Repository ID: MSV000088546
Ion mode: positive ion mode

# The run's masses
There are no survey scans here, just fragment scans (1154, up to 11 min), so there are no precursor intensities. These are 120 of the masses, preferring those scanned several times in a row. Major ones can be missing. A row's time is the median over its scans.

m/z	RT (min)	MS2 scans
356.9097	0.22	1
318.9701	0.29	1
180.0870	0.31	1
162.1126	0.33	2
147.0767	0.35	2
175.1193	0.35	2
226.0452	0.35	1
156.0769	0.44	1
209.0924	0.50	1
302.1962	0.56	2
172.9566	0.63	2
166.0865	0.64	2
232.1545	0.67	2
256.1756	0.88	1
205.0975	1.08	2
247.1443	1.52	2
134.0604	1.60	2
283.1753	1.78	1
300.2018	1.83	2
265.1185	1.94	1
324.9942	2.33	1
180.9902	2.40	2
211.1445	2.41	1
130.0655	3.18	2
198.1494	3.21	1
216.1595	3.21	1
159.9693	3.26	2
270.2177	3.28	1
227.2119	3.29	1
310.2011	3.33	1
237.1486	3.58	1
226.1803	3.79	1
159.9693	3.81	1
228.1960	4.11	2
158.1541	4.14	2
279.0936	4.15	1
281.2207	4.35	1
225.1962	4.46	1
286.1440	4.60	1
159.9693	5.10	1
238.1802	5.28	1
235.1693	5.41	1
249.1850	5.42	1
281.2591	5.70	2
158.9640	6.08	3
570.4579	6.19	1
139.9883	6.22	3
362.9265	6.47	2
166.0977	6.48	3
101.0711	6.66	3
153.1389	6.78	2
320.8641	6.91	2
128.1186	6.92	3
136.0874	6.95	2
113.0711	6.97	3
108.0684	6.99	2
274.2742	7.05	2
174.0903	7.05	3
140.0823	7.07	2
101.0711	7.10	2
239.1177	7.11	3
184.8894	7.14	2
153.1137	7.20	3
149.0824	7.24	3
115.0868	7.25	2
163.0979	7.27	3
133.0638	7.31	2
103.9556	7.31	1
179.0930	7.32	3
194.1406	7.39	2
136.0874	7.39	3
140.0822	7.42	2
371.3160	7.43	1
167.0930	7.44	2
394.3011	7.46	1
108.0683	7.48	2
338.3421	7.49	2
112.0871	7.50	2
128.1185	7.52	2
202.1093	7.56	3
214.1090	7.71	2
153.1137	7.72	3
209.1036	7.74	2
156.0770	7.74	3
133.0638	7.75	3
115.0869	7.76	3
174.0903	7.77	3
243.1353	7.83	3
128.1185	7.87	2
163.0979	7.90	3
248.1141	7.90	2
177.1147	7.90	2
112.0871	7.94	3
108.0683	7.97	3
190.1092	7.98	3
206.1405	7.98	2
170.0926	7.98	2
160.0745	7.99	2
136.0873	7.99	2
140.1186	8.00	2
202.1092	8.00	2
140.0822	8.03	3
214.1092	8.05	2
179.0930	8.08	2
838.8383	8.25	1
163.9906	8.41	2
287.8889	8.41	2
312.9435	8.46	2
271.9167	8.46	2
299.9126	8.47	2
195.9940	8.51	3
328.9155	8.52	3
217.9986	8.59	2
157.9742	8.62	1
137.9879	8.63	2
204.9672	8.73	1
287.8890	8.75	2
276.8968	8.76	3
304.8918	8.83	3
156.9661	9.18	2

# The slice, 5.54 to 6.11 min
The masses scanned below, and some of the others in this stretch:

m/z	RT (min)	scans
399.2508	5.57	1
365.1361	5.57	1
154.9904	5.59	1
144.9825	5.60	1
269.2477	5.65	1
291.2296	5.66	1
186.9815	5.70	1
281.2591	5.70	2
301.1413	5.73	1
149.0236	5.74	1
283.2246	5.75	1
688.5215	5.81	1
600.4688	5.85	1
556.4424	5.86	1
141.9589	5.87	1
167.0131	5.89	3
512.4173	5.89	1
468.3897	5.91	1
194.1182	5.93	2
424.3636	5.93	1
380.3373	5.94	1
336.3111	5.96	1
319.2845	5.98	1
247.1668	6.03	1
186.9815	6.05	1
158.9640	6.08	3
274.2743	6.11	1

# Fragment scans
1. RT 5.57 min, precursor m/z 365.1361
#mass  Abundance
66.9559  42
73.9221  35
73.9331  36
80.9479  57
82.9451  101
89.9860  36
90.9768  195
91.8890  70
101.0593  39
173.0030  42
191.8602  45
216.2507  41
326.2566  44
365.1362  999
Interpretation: Best ion formula, uncertain: C20H22NaO5+. This ion alone may not settle the call.

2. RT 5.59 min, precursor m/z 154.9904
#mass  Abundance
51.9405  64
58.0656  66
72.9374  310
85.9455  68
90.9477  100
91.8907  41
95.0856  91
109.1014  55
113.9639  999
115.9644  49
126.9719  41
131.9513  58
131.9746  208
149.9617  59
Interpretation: Reads as inorganic or metal-containing ion.

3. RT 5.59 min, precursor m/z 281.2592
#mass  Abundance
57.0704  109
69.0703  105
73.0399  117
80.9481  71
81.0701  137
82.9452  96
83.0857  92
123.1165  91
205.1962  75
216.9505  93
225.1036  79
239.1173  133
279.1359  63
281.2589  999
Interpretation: Best ion formula, uncertain: C17H33N2O+.
Ranked candidates for C17H32N2O [M+H]+:
- 4-(4-tert-butylcyclohexyl)cyclohexane-1-carbohydrazide, CC(C)(C)C1CCC(C2CCC(C(=O)NN)CC2)CC1: 13%
- none of these: 87%
Peaks:
- 281.2589: precursor
- 205.1962: C15H25+ loss of C2H8N2O
- 123.1165: C9H15+ loss of C8H18N2O
- 83.0857: C6H11+ loss of C11H22N2O
- 81.0701: C6H9+
- 73.0399: C2H5N2O+
- 69.0703: C5H9+
- 57.0704: C4H9+

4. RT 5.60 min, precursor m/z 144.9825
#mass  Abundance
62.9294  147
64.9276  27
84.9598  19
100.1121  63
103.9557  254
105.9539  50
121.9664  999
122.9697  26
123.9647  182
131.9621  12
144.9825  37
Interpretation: Reads as inorganic or metal-containing ion.

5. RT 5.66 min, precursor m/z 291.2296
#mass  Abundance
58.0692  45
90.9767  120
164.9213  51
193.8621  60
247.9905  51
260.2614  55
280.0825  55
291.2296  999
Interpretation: Ion formula C17H32NaO2+; adduct and structure open. This ion alone may not settle the call.

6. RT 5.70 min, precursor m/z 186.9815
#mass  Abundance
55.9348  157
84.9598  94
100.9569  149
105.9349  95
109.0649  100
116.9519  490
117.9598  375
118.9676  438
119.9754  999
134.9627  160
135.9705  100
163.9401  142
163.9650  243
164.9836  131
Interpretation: Reads as inorganic or metal-containing ion.

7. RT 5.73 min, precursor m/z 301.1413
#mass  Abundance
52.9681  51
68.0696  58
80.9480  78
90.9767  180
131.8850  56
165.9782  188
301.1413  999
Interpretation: Best ion formula, uncertain: C16H22NaO4+.

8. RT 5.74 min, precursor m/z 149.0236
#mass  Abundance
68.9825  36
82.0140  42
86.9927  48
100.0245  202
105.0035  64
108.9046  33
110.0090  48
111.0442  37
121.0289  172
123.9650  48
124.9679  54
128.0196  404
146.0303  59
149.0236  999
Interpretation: Ion formula C8H5O3+; adduct and structure open.

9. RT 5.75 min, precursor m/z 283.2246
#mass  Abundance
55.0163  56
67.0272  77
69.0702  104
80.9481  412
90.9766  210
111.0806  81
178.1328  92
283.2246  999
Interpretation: Reads as inorganic or metal-containing ion. A better scan would help confirm this.

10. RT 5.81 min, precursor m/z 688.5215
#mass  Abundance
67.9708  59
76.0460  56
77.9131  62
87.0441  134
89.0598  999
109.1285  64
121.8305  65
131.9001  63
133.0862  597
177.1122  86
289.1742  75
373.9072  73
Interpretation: C34H74NO12+; most likely C34H70O12 as [M+NH4]+. No structure assigned. Class: Organooxygen compounds.
Ranked candidates for C34H70O12 [M+NH4]+:
- CCCCCCCCCCCCOCCOCCOCCOCCOCCOCCOCCOCCOCCOCCOCCO: 36%
- CCCCCCCCCCC(C)OCCOCCOCCOCCOCCOCCOCCOCCOCCOCCOCCO (in silico): 4%
- none of these: 60%
Peaks:
- 177.1122: C8H17O4+
- 133.0862: C6H13O3+
- 89.0598: C4H9O2+
- 87.0441: C4H7O2+

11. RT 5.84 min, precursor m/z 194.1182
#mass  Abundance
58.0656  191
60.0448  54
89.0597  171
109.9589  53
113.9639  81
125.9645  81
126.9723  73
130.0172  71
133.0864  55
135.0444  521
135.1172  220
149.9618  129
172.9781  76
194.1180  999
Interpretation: Best ion formula, uncertain: C11H16NO2+.
Peaks:
- 194.1180: precursor
- 135.1172: C10H15+ loss of CHNO2
- 135.0444: C8H7O2+ loss of C3H9N
- 60.0448: C2H6NO+ loss of C9H10O
- 58.0656: C3H8N+ loss of C8H8O2

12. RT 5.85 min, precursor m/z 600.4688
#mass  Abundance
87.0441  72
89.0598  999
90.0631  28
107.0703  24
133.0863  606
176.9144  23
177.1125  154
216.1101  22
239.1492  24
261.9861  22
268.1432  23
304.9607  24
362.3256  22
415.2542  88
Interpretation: [M+NH4]+ of C30H62O10; probably Polidocanol, CCCCCCCCCCCCOCCOCCOCCOCCOCCOCCOCCOCCOCCO or a near isomer. Class: Organooxygen compounds.
Peaks:
- 415.2542: C18H39O10+ loss of C12H27N
- 177.1125: C8H17O4+
- 133.0863: C6H13O3+
- 89.0598: C4H9O2+
- 87.0441: C4H7O2+

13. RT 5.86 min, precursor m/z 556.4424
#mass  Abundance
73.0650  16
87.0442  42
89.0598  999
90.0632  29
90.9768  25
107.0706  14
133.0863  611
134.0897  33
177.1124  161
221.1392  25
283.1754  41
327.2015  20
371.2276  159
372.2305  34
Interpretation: [M+NH4]+ of C28H58O9; probably Octaethylene glycol monododecyl ether, CCCCCCCCCCCCOCCOCCOCCOCCOCCOCCOCCOCCO or a near isomer. Class: Organooxygen compounds.
Peaks:
- 371.2276: C16H35O9+ loss of C12H27N
- 283.1754: C12H27O7+
- 177.1124: C8H17O4+
- 133.0863: C6H13O3+
- 89.0598: C4H9O2+
- 87.0442: C4H7O2+

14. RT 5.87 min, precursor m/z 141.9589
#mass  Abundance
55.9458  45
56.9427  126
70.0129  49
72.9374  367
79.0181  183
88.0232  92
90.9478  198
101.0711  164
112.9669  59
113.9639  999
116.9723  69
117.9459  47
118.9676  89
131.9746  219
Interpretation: Reads as inorganic or metal-containing ion.

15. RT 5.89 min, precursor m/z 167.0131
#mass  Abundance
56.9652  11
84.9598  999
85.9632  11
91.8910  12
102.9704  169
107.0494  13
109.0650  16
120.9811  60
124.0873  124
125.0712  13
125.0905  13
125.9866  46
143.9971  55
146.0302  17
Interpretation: Likely calcium adduct ion: CaC5H7N2O2+.

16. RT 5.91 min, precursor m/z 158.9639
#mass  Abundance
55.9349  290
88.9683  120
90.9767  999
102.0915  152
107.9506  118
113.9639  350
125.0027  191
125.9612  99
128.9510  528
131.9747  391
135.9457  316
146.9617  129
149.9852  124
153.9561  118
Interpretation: Reads as salt cluster ion.

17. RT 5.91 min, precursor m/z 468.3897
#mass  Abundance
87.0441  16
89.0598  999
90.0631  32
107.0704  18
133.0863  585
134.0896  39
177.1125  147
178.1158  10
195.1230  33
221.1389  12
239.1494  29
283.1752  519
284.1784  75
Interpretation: C24H54NO7+; most likely C24H50O7 as [M+NH4]+. No structure assigned. Class: Organooxygen compounds.
Ranked candidates for C24H50O7 [M+NH4]+:
- Hexaethylene glycol monododecyl ether, CCCCCCCCCCCCOCCOCCOCCOCCOCCOCCO: 38%
- CCCCCCCCCCC(C)OCCOCCOCCOCCOCCOCCO (in silico): 5%
- none of these: 57%
Peaks:
- 283.1752: C12H27O7+ loss of C12H27N

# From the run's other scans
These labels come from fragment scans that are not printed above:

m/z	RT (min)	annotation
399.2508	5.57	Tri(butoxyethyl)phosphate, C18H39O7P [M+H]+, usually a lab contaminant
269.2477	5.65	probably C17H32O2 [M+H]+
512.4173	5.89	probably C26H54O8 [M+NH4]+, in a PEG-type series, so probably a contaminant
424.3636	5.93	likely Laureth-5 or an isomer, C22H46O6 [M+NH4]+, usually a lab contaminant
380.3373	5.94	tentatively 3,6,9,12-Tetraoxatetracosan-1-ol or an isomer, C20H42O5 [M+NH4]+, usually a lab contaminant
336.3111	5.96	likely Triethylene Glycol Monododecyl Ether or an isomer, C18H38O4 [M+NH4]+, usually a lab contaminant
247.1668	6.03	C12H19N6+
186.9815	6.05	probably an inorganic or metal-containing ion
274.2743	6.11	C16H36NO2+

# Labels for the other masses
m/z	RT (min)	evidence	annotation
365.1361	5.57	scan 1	tentatively C20H22NaO5+
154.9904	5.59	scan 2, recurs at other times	probably an inorganic or metal-containing ion (perhaps background, or a peak's tail)
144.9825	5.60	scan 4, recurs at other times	probably an inorganic or metal-containing ion (perhaps background, or a peak's tail)
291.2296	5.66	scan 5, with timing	probably [M+Na]+ of the molecule that gives 269.2477 (C17H32O2)
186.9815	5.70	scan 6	probably an inorganic or metal-containing ion
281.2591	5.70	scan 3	tentatively C17H33N2O+
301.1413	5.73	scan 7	tentatively C16H22NaO4+
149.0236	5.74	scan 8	probably C8H5O3+
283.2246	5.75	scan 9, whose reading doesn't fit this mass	unlabelled
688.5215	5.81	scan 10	probably C34H70O12 [M+NH4]+
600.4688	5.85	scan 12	likely Polidocanol or an isomer, C30H62O10 [M+NH4]+, usually a lab contaminant
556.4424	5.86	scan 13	likely Octaethylene glycol monododecyl ether or an isomer, C28H58O9 [M+NH4]+, usually a lab contaminant
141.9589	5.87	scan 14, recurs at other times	probably an inorganic or metal-containing ion (perhaps background, or a peak's tail)
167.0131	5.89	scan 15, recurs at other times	probably a calcium adduct ion (perhaps background, or a peak's tail)
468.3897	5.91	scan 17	probably C24H50O7 [M+NH4]+, in a PEG-type series, so probably a contaminant
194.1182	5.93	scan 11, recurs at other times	tentatively C11H16NO2+ (perhaps background, or a peak's tail)
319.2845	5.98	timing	probably [M+H]+ of the molecule that gives 336.3111 (likely Triethylene Glycol Monododecyl Ether or an isomer), usually a lab contaminant
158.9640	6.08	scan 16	probably a salt cluster ion

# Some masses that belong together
- At 5.65 min, 2 masses probably come from one molecule, C17H32O2: 269.2477 [M+H]+ and 291.2296 [M+Na]+.
- At 5.96 min, 2 masses probably come from one molecule, likely Triethylene Glycol Monododecyl Ether or an isomer (C18H38O4), usually a lab contaminant: 336.3111 [M+NH4]+ and 319.2845 [M+H]+.